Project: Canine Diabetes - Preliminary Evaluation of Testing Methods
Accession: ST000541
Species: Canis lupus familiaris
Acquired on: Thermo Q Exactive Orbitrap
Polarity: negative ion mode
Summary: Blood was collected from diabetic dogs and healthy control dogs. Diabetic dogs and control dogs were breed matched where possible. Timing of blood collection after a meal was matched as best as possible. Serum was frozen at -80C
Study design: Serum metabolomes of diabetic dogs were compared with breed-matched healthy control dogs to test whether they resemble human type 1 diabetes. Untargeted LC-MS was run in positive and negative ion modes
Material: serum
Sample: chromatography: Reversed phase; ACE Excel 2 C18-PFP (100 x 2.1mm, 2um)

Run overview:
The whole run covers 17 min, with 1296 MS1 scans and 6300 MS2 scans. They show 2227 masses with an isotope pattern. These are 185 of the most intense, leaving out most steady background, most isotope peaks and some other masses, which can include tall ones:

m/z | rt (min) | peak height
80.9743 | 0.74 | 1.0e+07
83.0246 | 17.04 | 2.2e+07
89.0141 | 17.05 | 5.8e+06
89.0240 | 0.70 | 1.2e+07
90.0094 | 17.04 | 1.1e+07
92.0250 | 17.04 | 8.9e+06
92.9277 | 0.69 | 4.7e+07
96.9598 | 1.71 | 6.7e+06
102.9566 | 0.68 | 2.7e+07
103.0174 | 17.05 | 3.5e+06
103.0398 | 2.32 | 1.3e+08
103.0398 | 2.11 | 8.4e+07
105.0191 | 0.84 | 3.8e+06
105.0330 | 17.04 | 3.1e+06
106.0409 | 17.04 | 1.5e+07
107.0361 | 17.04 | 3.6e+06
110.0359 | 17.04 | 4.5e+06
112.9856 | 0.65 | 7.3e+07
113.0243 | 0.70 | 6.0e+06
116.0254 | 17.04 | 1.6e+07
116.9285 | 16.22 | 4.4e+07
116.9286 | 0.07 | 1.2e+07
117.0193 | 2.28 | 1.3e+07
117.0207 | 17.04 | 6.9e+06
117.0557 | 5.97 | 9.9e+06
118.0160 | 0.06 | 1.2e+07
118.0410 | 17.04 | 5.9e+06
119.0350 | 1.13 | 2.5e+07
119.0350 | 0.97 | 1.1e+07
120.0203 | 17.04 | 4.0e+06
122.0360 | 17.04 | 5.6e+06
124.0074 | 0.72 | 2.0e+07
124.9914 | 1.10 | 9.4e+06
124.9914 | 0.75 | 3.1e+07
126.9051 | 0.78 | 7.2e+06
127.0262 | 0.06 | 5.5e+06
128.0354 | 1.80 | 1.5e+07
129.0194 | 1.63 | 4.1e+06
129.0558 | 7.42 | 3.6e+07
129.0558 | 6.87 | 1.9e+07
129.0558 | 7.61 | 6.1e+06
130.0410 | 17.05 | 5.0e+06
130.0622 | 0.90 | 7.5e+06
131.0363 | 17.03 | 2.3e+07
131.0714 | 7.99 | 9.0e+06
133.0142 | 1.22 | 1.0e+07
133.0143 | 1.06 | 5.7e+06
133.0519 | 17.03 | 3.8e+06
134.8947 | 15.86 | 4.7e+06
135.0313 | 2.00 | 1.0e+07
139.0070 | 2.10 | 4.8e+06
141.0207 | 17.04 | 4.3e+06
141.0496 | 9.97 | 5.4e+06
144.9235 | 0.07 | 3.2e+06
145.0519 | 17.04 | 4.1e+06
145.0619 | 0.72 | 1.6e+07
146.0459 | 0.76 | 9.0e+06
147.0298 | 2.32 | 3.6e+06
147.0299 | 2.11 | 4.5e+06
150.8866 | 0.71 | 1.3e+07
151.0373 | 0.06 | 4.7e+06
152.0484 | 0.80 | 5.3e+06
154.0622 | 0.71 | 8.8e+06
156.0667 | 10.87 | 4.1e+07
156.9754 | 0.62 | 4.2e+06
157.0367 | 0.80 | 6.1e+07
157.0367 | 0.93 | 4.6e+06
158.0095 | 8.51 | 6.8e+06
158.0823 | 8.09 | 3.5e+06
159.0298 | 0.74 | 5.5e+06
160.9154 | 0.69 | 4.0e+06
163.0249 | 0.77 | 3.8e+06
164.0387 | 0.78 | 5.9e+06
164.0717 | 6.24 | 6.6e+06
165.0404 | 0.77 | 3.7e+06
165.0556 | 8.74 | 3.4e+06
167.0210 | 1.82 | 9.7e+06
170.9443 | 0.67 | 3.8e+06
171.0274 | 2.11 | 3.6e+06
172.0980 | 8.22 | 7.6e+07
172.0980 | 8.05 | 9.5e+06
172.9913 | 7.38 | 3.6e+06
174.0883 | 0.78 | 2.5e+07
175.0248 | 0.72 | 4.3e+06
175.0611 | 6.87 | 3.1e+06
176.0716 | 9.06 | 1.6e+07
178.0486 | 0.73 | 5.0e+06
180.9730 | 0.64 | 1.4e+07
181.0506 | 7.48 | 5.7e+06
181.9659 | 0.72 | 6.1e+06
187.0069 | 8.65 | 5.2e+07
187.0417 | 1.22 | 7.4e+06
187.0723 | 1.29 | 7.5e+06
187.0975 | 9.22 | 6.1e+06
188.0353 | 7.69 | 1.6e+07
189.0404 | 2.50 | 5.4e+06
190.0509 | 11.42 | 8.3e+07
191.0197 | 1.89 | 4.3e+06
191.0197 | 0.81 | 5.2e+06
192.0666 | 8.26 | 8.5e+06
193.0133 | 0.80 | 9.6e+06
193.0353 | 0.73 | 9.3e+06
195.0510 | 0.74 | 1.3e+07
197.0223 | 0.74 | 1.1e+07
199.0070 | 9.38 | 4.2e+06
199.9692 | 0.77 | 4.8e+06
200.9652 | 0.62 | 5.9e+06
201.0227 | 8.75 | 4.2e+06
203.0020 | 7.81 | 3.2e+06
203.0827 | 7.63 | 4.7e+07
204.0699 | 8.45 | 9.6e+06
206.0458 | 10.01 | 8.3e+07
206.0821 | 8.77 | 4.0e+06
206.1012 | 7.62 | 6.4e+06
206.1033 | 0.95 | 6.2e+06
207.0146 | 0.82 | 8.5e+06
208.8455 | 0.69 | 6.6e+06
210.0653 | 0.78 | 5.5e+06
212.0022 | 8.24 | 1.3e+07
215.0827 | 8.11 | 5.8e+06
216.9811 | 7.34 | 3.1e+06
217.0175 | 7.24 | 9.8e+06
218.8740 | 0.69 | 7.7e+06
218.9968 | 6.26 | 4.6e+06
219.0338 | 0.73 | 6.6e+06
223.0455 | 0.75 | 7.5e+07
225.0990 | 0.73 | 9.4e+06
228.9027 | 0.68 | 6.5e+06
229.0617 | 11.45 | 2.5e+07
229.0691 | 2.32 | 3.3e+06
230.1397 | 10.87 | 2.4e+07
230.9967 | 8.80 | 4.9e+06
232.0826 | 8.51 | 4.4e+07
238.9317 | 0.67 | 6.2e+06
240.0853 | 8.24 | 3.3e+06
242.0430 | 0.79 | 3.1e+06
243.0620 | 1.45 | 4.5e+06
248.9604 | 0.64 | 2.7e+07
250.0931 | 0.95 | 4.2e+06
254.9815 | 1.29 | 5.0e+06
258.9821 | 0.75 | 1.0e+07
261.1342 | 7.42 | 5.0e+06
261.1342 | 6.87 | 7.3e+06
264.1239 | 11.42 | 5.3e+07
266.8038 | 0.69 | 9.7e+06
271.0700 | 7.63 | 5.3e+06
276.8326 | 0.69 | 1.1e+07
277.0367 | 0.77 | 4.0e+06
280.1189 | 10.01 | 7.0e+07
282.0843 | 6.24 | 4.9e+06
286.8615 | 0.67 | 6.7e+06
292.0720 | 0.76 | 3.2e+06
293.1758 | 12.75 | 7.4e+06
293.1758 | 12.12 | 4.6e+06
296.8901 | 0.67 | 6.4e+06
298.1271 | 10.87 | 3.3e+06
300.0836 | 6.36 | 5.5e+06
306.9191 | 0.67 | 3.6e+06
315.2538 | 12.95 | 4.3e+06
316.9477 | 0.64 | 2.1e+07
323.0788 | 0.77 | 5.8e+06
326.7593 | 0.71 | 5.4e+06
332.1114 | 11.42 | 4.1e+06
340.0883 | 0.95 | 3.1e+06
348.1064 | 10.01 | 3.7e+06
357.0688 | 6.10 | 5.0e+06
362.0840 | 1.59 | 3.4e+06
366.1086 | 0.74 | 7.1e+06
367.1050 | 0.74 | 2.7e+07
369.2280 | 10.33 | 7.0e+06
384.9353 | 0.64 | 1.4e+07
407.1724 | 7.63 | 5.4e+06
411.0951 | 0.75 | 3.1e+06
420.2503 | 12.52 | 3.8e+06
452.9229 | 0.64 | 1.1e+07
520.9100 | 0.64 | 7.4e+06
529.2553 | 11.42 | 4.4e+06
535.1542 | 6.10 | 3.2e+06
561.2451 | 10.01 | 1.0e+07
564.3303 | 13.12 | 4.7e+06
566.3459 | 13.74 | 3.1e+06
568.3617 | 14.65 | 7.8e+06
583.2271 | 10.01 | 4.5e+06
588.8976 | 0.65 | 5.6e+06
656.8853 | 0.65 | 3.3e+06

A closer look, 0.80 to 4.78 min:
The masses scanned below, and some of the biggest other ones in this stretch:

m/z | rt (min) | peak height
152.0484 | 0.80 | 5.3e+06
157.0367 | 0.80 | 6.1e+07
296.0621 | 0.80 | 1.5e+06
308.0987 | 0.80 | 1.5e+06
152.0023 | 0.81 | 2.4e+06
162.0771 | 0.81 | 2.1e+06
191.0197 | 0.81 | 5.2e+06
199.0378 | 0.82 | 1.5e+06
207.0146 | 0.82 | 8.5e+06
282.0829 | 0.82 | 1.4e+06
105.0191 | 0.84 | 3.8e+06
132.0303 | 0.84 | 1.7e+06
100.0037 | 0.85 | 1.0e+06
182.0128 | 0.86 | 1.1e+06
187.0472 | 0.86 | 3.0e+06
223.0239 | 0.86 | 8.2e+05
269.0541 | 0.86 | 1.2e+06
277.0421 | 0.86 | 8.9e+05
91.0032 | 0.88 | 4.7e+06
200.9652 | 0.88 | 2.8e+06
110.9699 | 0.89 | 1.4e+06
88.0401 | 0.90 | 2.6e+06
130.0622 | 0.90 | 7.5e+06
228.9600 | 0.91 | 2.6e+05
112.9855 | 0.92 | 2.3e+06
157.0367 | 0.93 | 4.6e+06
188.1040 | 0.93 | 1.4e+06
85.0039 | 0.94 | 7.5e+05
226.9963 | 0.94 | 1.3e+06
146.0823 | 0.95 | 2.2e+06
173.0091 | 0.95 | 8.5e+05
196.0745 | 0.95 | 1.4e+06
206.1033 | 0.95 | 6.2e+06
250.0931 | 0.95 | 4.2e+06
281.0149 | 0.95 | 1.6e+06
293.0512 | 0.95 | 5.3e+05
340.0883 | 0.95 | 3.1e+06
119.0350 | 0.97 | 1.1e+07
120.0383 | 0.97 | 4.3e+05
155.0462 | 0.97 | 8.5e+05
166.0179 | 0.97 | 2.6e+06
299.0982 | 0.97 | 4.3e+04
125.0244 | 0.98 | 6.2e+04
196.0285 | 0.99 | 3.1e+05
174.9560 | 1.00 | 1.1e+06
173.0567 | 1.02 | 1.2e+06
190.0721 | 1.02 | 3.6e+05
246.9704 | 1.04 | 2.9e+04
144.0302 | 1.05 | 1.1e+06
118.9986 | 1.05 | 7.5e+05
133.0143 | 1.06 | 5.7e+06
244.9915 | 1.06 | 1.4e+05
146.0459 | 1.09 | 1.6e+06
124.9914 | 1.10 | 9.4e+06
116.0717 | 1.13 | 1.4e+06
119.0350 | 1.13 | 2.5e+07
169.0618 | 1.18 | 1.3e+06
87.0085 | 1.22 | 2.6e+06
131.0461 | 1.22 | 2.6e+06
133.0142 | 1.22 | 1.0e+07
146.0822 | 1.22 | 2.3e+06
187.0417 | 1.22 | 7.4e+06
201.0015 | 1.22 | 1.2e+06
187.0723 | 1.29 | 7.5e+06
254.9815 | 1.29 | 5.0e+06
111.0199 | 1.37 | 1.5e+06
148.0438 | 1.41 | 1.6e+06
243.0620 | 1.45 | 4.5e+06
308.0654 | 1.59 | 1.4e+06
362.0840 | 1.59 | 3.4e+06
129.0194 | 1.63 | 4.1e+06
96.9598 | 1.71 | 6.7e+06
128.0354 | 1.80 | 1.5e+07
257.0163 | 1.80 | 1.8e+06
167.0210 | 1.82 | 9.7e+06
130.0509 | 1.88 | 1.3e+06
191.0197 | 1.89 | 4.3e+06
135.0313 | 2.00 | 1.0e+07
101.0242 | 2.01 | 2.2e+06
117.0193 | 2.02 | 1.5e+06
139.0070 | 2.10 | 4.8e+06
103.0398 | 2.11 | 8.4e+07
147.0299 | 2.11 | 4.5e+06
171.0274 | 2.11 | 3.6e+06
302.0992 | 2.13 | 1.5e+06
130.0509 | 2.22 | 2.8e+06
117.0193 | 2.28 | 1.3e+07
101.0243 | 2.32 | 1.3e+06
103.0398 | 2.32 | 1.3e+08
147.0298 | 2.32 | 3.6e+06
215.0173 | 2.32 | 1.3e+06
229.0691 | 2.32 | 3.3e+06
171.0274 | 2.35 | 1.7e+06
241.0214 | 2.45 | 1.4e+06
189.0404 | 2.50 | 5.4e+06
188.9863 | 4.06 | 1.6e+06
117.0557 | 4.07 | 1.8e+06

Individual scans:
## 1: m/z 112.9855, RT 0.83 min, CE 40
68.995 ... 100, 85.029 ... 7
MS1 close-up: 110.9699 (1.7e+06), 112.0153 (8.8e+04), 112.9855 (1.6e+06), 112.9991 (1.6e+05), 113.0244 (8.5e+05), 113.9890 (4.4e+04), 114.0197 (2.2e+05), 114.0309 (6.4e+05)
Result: [M-H]- of C2HF3O2, probably Trifluoroacetic acid, O=C(O)C(F)(F)F. (p = 0.82). Likely class: Carboxylic acids and derivatives.
Peak assignments: 68.995 CF3-
Chance of each structure for C2HF3O2 [M-H]-: Trifluoroacetic acid, O=C(O)C(F)(F)F 0.82 | other 0.18

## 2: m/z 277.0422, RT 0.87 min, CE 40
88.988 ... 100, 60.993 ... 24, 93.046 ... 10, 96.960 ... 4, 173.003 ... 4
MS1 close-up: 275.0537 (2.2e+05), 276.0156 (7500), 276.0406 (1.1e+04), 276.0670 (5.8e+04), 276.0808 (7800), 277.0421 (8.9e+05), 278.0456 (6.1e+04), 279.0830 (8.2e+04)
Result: Candidate ion formulas, none certain: C7H9N4O8-, score 0.19.

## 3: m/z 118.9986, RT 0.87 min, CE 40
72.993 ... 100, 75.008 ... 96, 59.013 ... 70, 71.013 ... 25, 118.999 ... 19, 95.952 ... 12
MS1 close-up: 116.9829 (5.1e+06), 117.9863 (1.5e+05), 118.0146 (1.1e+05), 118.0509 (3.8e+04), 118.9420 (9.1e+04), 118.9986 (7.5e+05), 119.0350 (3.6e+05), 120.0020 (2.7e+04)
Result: Ion formula C3H3O5-; adduct and structure open. (p = 1.00).
Peak assignments: 72.993 C2HO3- | 75.008 C2H3O3- | 118.999 C3H3O5- precursor

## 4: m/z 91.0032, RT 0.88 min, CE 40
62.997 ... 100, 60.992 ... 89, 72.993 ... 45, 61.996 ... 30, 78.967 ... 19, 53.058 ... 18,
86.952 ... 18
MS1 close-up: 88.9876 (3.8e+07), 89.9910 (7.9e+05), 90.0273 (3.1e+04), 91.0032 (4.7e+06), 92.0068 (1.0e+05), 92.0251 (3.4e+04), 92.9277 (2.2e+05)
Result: Precursor loses H2O to 72.993, CH2O to 60.992.

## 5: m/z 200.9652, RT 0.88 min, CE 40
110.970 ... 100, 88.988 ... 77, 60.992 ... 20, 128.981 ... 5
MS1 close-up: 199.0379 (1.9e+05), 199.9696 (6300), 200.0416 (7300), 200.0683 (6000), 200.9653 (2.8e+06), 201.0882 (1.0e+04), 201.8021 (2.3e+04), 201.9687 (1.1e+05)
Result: Likely inorganic or metal-containing ion. (p = 0.80)

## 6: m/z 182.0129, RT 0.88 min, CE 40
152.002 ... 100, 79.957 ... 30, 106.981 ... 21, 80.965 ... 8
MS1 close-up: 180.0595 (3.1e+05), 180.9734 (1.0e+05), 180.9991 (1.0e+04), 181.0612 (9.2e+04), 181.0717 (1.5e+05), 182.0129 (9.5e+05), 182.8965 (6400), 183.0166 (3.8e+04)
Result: Likely formula C4H9NO5S ([M-H]-, ion C4H8NO5S-). (p = 0.99). Likely class: Organic sulfonic acids and derivatives.
Peak assignments: 80.965 HO3S- | 106.981 C2H3O3S- | 152.002 C3H6NO4S-
Chance of each structure for C4H9NO5S [M-H]-: O=CN(CO)CCS(=O)(=O)O (in silico) 0.17 | N-Glycolyltaurine, O=C(CO)NCCS(=O)(=O)O 0.08 | other 0.75

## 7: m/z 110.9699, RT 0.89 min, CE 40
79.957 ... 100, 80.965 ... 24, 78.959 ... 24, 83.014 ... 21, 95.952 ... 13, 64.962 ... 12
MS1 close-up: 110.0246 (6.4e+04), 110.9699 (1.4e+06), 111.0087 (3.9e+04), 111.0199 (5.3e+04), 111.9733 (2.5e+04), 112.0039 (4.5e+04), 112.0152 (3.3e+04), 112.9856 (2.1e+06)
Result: Likely inorganic or metal-containing ion. (p = 0.80)

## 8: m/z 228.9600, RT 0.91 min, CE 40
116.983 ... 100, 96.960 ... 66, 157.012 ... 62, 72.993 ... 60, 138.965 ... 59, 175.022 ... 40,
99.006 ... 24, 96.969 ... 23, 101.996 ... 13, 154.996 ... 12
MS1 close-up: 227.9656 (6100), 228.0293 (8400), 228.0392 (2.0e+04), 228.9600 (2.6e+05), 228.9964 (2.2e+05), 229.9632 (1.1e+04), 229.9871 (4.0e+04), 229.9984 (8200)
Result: Likely inorganic or metal-containing ion. This scan alone may not settle the call. (p = 0.78)

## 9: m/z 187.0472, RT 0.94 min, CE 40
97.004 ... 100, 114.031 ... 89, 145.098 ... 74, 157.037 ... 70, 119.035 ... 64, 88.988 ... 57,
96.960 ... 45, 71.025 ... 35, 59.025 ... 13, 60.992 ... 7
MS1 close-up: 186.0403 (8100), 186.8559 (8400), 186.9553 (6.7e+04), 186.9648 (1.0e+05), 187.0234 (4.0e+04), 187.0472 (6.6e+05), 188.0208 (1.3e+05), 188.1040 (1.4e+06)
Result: Likely formula C5H8N4O4 ([M-H]-, ion C5H7N4O4-). (p = 0.99).
Peak assignments: 60.992 CHO3- | 71.025 C2H3N2O- | 88.988 C2HO4- | 97.004 C3HN2O2- | 114.031 C3H4N3O2- | 157.037 C4H5N4O3-
Chance of each structure for C5H8N4O4 [M-H]-: 1-(2,5-dioxoimidazolidin-4-yl)-3-(hydroxymethyl)urea, O=C(NCO)NC1NC(=O)NC1=O 0.35 | [3-(hydroxymethyl)-2,5-dioxoimidazolidin-4-yl]urea, NC(=O)NC1C(=O)NC(=O)N1CO 0.11 | other 0.54

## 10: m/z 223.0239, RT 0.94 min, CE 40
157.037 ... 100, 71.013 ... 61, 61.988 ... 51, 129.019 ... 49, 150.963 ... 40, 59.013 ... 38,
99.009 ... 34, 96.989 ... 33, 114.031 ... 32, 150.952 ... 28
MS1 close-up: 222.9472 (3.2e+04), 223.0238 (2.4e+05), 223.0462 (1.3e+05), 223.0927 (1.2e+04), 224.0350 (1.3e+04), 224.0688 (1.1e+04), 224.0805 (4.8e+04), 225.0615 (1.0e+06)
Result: Comes out with scan 9, and together they fit one molecule, C5H8N4O4, as [M-H]- there and [M+Cl]- here. The ion is then C5H8ClN4O4-.
Peak assignments: 59.013 C2H3O2- | 71.013 C3H3O2- | 114.031 C3H4N3O2- | 157.037 C4H5N4O3-

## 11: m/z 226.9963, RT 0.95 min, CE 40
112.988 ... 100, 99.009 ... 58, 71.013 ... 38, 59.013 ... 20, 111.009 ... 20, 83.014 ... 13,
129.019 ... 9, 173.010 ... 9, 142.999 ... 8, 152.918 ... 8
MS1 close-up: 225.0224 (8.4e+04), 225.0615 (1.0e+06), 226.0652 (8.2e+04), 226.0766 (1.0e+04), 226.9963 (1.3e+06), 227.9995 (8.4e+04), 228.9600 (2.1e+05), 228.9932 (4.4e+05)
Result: Likely formula C6H8O7 ([M+Cl]-, ion C6H8ClO7-). Another ion of the same compound would help confirm this. (p = 0.88).
Peak assignments: 59.013 C2H3O2- | 71.013 C3H3O2- | 83.014 C4H3O2- | 99.009 C4H3O3- | 111.009 C5H3O3- | 112.988 C4HO4- | 129.019 C5H5O4- | 142.999 C5H3O5- | 173.010 C6H5O6-

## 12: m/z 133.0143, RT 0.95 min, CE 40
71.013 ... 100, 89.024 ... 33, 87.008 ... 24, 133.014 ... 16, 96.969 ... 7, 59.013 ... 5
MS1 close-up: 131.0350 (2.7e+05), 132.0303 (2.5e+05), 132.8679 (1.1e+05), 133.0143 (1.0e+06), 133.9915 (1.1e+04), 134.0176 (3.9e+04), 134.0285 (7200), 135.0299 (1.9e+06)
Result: Ion formula C4H5O5-; adduct and structure open. (p = 1.00).
Peak assignments: 59.013 C2H3O2- | 71.013 C3H3O2- | 87.008 C3H3O3- | 89.024 C3H5O3- | 133.014 C4H5O5- precursor

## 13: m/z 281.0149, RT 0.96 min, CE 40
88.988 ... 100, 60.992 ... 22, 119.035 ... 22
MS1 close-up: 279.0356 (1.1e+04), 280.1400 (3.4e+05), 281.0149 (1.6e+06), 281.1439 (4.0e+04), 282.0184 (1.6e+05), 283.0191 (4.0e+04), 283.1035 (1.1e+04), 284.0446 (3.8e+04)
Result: Ion C8H9O11-; neutral C8H10O11, RDBE 4; structure open.
Peak assignments: 60.992 CHO3- | 88.988 C2HO4- | 119.035 C4H7O4-

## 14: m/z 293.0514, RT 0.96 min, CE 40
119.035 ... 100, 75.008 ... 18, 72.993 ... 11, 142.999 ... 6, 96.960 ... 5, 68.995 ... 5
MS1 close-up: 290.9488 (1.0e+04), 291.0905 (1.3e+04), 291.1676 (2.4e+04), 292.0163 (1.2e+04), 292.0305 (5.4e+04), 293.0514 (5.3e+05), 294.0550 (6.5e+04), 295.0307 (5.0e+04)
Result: Likely formula C10H14O10 ([M-H]-, ion C10H13O10-). (p = 0.82).
Peak assignments: 72.993 C2HO3- | 75.008 C2H3O3- | 119.035 C4H7O4- | 142.999 C5H3O5-
Chance of each structure for C10H14O10 [M-H]-: CC(O)C(O)C(=O)OC(=O)C(=O)OC(=O)C(O)C(C)O (in silico) 0.11 | O=C(CO)OCC(=O)OCC(=O)OCC(=O)OCCO 0.08 | O=C(CO)OC(=O)COCCOCC(=O)OC(=O)CO 0.05 | O=C(CO)OCCOC(=O)COC(=O)COC(=O)CO 0.04 | other 0.72

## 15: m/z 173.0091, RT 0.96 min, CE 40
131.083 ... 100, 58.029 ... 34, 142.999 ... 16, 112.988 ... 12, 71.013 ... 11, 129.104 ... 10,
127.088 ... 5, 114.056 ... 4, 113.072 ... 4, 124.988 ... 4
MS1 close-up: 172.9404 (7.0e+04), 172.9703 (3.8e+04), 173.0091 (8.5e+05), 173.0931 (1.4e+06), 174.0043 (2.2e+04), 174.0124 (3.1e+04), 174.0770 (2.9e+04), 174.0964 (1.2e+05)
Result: Ion formula C6H5O6-; adduct and structure open. Some main peaks are unassigned, so the spectrum may be mixed. The spectrum may be mixed.

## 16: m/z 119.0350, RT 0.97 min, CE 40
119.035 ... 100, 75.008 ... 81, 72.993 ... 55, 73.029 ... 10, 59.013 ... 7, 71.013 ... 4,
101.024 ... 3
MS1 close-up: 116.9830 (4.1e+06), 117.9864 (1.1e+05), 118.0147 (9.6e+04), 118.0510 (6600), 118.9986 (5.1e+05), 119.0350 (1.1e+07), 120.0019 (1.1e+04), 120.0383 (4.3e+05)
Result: Ion formula C4H7O4-; adduct and structure open. (p = 1.00). Likely class: Organooxygen compounds.
Peak assignments: 59.013 C2H3O2- | 71.013 C3H3O2- | 72.993 C2HO3- | 73.029 C3H5O2- | 75.008 C2H3O3- | 101.024 C4H5O3- | 119.035 C4H7O4- precursor

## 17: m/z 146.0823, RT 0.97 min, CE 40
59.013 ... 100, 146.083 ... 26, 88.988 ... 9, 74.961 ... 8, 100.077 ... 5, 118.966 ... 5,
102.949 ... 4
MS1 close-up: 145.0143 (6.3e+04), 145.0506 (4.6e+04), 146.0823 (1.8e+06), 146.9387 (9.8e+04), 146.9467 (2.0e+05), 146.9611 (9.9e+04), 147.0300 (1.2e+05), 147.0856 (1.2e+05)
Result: Ion formula C6H12NO3-; adduct and structure open. (p = 0.99).
Peak assignments: 59.013 C2H3O2- | 100.077 C5H10NO- | 146.083 C6H12NO3- precursor

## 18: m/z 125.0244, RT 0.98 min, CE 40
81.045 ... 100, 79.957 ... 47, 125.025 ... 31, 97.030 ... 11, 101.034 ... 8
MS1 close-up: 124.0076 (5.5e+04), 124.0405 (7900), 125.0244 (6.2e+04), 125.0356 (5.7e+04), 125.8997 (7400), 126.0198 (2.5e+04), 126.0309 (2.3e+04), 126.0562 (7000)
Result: Likely formula C6H6O3 ([M-H]-, ion C6H5O3-). Some main peaks are unassigned, so the spectrum may be mixed.

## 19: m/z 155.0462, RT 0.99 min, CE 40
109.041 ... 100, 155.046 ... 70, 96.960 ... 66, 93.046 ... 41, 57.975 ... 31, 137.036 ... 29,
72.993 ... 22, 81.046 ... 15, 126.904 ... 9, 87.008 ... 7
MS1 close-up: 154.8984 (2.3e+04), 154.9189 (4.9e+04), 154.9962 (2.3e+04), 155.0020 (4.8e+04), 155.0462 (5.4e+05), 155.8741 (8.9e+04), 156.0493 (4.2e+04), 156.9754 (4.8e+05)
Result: Ion formula C6H7N2O3-; adduct and structure open. (p = 1.00). Likely class: Azoles.
Peak assignments: 72.993 C2HO3- | 81.046 C4H5N2- | 87.008 C3H3O3- | 93.046 C5H5N2- | 109.041 C5H5N2O- | 137.036 C6H5N2O2- | 155.046 C6H7N2O3- precursor

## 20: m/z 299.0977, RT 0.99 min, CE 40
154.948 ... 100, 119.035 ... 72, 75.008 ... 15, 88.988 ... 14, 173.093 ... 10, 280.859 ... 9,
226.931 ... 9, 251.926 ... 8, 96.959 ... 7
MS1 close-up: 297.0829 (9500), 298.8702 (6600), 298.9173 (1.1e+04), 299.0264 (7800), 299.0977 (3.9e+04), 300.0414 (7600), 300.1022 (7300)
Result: Precursor loses C6H12O6 to 119.035.

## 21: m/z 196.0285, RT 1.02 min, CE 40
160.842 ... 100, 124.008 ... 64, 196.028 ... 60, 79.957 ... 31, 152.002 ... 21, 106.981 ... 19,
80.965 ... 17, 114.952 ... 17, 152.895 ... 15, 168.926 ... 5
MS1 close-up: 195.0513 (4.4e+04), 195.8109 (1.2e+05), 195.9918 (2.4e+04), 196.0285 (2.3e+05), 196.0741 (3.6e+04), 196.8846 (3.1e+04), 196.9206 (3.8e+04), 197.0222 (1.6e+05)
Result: Likely formula C5H11NO5S ([M-H]-, ion C5H10NO5S-). This scan alone may not settle the call. (p = 0.93).
Peak assignments: 80.965 HO3S- | 106.981 C2H3O3S- | 124.008 C2H6NO3S- | 152.002 C3H6NO4S- | 196.028 C5H10NO5S- precursor
Chance of each structure for C5H11NO5S [M-H]-: 2-(2-hydroxypropanoylamino)ethanesulfonic acid, CC(O)C(=O)NCCS(=O)(=O)O (in silico) 0.21 | other 0.79

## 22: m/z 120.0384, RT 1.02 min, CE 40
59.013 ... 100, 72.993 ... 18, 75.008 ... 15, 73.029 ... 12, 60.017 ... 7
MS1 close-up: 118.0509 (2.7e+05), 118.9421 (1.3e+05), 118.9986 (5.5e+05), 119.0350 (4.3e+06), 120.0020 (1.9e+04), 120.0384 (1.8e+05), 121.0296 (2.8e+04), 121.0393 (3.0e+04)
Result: Tentatively 4-Deoxythreonic acid, CC(O)C(O)C(=O)O or a related isomer (C4H8O4, [M-H]-). The selected precursor is its M+1 isotope peak. (p = 0.67)

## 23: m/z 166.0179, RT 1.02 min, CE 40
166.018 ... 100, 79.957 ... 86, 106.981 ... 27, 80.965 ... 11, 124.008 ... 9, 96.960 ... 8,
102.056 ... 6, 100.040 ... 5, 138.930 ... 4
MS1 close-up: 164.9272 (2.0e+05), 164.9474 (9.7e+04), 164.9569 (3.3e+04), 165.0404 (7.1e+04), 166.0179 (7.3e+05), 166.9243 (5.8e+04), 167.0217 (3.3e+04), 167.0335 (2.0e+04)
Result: Tentatively N-Acetyltaurine, CC(=O)NCCS(=O)(=O)O (C4H9NO4S, [M-H]-). (p = 0.70).
Peak assignments: 80.965 HO3S- | 96.960 HO4S- | 100.040 C4H6NO2- | 102.056 C4H8NO2- | 106.981 C2H3O3S- | 124.008 C2H6NO3S- | 166.018 C4H8NO4S- precursor
Chance of each structure for C4H9NO4S [M-H]-: N-Acetyltaurine, CC(=O)NCCS(=O)(=O)O 0.70 | other 0.30

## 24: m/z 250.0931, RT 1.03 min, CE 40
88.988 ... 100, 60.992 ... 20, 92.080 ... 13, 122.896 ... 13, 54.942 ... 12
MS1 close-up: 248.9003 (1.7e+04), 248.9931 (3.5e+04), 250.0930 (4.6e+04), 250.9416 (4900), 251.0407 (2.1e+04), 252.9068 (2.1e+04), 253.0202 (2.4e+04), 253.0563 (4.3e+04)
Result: Tentative composition C9H16NO7-. (p = 0.90).
Peak assignments: 60.992 CHO3- | 88.988 C2HO4-
Chance of each structure: Muramic acid, CC(OC1C(N)C(O)OC(CO)C1O)C(=O)O as [M-H]- 0.33 | 2-(Acetylamino)-2,6-Dideoxy-Alpha-Galactopyranose, CC(=O)NC1C(O)OC(C)C(O)C1O as [M+HCOO]- 0.03 | other 0.64

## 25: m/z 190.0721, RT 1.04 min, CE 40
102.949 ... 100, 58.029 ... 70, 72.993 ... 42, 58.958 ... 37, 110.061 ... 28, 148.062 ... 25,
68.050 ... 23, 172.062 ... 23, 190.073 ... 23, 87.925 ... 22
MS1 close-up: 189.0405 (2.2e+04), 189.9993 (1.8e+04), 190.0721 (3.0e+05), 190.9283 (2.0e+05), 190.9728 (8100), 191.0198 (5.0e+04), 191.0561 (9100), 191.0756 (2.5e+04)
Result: Tentative composition C7H12NO5-. (p = 0.88).
Peak assignments: 58.029 C2H4NO- | 68.050 C4H6N- | 72.993 C2HO3- | 110.061 C6H8NO- | 148.062 C5H10NO4- | 172.062 C7H10NO4- | 190.073 C7H12NO5- precursor

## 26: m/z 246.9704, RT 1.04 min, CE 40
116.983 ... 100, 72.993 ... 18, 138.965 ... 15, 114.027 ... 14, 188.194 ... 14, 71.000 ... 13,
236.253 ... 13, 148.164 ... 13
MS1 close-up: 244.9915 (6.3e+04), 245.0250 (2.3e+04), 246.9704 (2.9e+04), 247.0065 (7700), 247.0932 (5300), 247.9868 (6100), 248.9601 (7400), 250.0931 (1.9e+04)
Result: Likely inorganic or metal-containing ion. (p = 0.80)

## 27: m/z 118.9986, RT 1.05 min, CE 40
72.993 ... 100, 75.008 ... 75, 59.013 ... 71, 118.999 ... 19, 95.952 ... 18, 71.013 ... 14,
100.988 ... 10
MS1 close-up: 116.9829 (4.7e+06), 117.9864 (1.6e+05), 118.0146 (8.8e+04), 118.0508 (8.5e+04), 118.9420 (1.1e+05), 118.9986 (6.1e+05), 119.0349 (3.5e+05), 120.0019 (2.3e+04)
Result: Ion formula C3H3O5-; adduct and structure open. (p = 1.00).
Peak assignments: 72.993 C2HO3- | 75.008 C2H3O3- | 100.988 C3HO4- | 118.999 C3H3O5- precursor

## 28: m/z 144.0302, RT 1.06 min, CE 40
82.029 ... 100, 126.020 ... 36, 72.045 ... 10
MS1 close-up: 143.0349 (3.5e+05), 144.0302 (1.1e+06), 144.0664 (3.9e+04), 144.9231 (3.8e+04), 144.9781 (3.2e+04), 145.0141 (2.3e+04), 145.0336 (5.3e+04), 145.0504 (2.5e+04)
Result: Likely formula C5H7NO4 ([M-H]-, ion C5H6NO4-). (p = 0.98).
Peak assignments: 72.045 C3H6NO- | 82.029 C4H4NO- | 126.020 C5H4NO3-
Chance of each structure for C5H7NO4 [M-H]-: alpha-Ketoglutaramate, NC(=O)CCC(=O)C(=O)O 0.12 | 4-hydroxy-5-oxopyrrolidine-2-carboxylic acid, O=C1NC(C(=O)O)CC1O 0.10 | other 0.78

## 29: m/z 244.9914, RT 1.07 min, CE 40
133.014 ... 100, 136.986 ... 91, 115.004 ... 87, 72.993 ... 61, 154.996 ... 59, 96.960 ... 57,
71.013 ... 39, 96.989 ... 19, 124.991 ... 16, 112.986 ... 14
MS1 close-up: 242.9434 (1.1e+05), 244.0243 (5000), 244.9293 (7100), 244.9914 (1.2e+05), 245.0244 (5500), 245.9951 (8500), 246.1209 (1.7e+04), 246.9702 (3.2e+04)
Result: Unassigned.

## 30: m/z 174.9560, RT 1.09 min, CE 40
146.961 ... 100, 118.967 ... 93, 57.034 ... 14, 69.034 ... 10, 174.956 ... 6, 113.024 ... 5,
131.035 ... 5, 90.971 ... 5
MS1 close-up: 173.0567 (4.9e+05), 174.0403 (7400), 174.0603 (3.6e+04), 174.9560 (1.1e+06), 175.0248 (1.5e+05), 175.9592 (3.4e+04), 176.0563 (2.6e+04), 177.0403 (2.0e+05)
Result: Reads as calcium adduct ion (CaC3H3O6-). (p = 0.89)

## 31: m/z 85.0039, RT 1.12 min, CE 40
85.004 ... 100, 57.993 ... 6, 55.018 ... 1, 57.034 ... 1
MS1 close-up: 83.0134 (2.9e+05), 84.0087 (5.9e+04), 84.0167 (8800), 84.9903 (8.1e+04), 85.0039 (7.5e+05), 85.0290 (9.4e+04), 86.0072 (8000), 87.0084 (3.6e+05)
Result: Likely formula C2H2N2O2 ([M-H]-, ion C2HN2O2-). (p = 0.99).
Peak assignments: 57.993 CNO2- | 85.004 C2HN2O2- precursor
Chance of each structure for C2H2N2O2 [M-H]-: 1-cyano-N-hydroxyformamide, N#CC(=O)NO 0.15 | 1,2,4-oxadiazol-3-one, O=c1nco[nH]1 0.06 | 1,2,5-oxadiazol-3-one, Oc1cnon1 (in silico) 0.03 | other 0.76

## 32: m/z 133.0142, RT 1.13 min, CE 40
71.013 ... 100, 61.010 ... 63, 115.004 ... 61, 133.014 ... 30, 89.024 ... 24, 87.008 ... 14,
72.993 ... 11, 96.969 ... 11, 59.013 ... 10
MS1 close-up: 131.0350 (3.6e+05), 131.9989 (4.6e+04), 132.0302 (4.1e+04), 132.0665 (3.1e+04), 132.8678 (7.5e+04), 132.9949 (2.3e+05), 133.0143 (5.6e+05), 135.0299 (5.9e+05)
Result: Ion formula C4H5O5-; adduct and structure open. (p = 1.00).
Peak assignments: 59.013 C2H3O2- | 71.013 C3H3O2- | 72.993 C2HO3- | 87.008 C3H3O3- | 89.024 C3H5O3- | 115.004 C4H3O4- | 133.014 C4H5O5- precursor

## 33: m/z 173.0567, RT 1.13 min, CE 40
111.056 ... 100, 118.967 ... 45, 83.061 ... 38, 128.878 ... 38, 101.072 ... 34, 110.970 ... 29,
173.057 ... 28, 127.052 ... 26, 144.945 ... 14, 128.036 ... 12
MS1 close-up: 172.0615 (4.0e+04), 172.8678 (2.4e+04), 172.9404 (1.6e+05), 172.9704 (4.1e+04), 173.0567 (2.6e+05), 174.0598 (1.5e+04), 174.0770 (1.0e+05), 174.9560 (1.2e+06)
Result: Ion formula C6H9N2O4-; adduct and structure open. (p = 1.00). Likely class: Carboxylic acids and derivatives.
Peak assignments: 83.061 C4H7N2- | 101.072 C4H9N2O- | 111.056 C5H7N2O- | 127.052 C5H7N2O2- | 128.036 C5H6NO3- | 173.057 C6H9N2O4- precursor

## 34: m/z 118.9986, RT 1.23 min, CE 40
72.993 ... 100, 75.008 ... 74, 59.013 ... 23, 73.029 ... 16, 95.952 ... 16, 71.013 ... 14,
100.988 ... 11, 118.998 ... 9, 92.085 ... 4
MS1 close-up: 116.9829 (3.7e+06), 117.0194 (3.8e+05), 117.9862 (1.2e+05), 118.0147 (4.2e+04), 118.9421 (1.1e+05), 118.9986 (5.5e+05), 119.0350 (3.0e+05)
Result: Ion formula C3H3O5-; adduct and structure open. (p = 1.00).
Peak assignments: 72.993 C2HO3- | 75.008 C2H3O3- | 100.988 C3HO4- | 118.998 C3H3O5- precursor

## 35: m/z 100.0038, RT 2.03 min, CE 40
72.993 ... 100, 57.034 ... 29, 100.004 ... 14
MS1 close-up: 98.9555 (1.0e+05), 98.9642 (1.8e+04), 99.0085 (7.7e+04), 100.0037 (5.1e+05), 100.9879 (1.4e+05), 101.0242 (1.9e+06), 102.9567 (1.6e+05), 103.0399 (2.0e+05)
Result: Tentative composition C3H2NO3-. (p = 0.55).
Peak assignments: 72.993 C2HO3- | 100.004 C3H2NO3- precursor

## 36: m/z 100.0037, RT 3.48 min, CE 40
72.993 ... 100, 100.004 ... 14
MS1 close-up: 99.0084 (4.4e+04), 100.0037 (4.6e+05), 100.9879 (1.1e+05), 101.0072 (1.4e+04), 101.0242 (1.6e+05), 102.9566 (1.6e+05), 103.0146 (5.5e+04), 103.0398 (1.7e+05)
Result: Tentative composition C3H2NO3-. Another ion of the same compound would help confirm this. (p = 0.74).
Peak assignments: 72.993 C2HO3- | 100.004 C3H2NO3- precursor

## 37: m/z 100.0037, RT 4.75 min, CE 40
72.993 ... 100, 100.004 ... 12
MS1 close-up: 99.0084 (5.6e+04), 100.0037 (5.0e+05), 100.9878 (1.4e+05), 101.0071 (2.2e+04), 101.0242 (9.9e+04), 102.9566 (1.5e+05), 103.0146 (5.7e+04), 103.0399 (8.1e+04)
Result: Likely formula C3H3NO3 ([M-H]-, ion C3H2NO3-). This scan alone may not settle the call. (p = 0.72).
Peak assignments: 72.993 C2HO3- | 100.004 C3H2NO3- precursor
Chance of each structure for C3H3NO3 [M-H]-: 4-hydroxy-2H-1,2-oxazol-5-one, O=c1o[nH]cc1O 0.08 | 2-cyano-2-hydroxyacetic acid, N#CC(O)C(=O)O (in silico) 0.05 | 1,3-oxazole-4,5-diol, Oc1ncoc1O 0.03 | other 0.84

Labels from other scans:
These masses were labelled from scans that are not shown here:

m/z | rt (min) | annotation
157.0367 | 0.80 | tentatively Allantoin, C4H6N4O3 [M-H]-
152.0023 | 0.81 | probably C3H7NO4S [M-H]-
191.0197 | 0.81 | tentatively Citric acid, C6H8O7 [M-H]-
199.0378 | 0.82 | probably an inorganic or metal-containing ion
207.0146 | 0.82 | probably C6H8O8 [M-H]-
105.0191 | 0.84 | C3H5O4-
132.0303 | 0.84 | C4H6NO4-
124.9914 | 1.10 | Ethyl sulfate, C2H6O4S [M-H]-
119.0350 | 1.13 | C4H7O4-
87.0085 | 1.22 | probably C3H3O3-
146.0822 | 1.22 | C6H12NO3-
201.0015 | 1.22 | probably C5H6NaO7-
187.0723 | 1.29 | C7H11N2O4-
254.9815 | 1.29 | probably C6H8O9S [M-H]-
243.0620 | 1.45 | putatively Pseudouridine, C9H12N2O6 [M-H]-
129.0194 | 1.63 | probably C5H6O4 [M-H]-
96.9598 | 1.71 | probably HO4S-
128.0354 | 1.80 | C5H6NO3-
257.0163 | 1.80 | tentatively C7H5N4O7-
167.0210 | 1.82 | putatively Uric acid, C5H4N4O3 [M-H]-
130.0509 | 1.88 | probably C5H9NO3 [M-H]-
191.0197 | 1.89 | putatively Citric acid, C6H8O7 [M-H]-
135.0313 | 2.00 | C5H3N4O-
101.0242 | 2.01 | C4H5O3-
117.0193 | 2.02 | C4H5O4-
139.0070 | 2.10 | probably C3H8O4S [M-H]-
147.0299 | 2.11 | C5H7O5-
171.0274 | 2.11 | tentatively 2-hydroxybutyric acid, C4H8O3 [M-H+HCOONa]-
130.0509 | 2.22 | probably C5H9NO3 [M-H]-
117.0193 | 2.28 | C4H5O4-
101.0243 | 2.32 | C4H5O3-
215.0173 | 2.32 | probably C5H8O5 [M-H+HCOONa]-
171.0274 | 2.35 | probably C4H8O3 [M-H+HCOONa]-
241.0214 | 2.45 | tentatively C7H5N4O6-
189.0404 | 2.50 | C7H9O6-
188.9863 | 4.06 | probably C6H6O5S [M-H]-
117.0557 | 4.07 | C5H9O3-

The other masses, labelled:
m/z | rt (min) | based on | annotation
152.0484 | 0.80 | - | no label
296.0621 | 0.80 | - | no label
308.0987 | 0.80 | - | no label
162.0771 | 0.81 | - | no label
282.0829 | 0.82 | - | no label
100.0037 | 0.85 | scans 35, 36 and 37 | probably C3H3NO3 [M-H]-
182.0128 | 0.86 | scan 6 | probably C4H9NO5S [M-H]-
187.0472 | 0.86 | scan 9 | probably C5H8N4O4 [M-H]-
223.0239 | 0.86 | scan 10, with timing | probably [M+Cl]- of the molecule that gives 187.0472 (C5H8N4O4)
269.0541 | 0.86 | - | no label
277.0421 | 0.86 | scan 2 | no label
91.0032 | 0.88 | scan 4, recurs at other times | no label (perhaps background, or a peak's tail)
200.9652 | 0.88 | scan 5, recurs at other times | probably an inorganic or metal-containing ion (perhaps background, or a peak's tail)
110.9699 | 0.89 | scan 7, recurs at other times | probably an inorganic or metal-containing ion (perhaps background, or a peak's tail)
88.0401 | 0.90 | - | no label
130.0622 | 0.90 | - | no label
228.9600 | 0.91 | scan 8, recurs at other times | probably an inorganic or metal-containing ion (perhaps background, or a peak's tail)
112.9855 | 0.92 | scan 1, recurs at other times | likely Trifluoroacetic acid, C2HF3O2 [M-H]-, usually a lab contaminant (perhaps background, or a peak's tail)
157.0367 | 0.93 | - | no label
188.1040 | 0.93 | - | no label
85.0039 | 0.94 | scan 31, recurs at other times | probably C2H2N2O2 [M-H]- (perhaps background, or a peak's tail)
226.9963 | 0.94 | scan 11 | probably C6H8O7 [M+Cl]-
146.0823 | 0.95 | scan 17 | C6H12NO3-
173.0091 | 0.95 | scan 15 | probably C6H5O6- (the spectrum may be mixed)
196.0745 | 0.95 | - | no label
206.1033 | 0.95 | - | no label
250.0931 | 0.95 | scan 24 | tentatively C9H16NO7-
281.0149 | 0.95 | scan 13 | C8H9O11-
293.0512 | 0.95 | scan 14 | probably C10H14O10 [M-H]-
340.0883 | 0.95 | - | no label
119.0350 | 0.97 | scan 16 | C4H7O4-
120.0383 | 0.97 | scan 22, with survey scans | probably an isotope peak of 119.0350
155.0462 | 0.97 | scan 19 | C6H7N2O3-
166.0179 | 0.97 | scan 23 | tentatively N-Acetyltaurine, C4H9NO4S [M-H]-
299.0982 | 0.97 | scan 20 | no label
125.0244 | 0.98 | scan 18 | probably C6H6O3 [M-H]- (the spectrum may be mixed)
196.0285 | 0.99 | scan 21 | probably C5H11NO5S [M-H]-
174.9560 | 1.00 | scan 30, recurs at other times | probably a calcium adduct ion (perhaps background, or a peak's tail)
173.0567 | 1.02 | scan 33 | C6H9N2O4-
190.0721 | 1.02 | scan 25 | tentatively C7H12NO5-
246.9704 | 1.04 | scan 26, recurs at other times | probably an inorganic or metal-containing ion (perhaps background, or a peak's tail)
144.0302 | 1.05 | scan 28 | probably C5H7NO4 [M-H]-
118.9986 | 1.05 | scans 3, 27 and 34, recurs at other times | C3H3O5- (perhaps background, or a peak's tail)
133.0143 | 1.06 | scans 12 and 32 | C4H5O5-
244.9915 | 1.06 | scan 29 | no label
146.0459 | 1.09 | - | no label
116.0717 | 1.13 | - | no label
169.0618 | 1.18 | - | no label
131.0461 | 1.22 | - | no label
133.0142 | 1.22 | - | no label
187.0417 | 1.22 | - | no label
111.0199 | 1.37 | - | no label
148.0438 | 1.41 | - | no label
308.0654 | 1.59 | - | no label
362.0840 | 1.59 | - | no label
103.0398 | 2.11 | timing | probably [M-H]- of the molecule that gives 171.0274 (tentatively 2-hydroxybutyric acid)
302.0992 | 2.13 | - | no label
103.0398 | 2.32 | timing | probably [M-H]- of the molecule that gives 171.0274 (C4H8O3)
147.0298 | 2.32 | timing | probably [M-H]- of the molecule that gives 215.0173 (C5H8O5)
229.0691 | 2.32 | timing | probably [2M+Na-2H]- of the molecule that gives 171.0274 (C4H8O3)

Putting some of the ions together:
- At 0.86 min, 2 masses probably come from one molecule, C5H8N4O4: 187.0472 [M-H]- and 223.0239 [M+Cl]-.
- At 2.11 min, 2 masses probably come from one molecule, tentatively 2-hydroxybutyric acid (C4H8O3): 171.0274 [M-H+HCOONa]- and 103.0398 [M-H]-.
- At 2.32 min, 2 masses probably come from one molecule, C5H8O5: 215.0173 [M-H+HCOONa]- and 147.0298 [M-H]-.
- At 2.35 min, 3 masses probably come from one molecule, C4H8O3: 171.0274 [M-H+HCOONa]-, 103.0398 [M-H]- and 229.0691 [2M+Na-2H]-.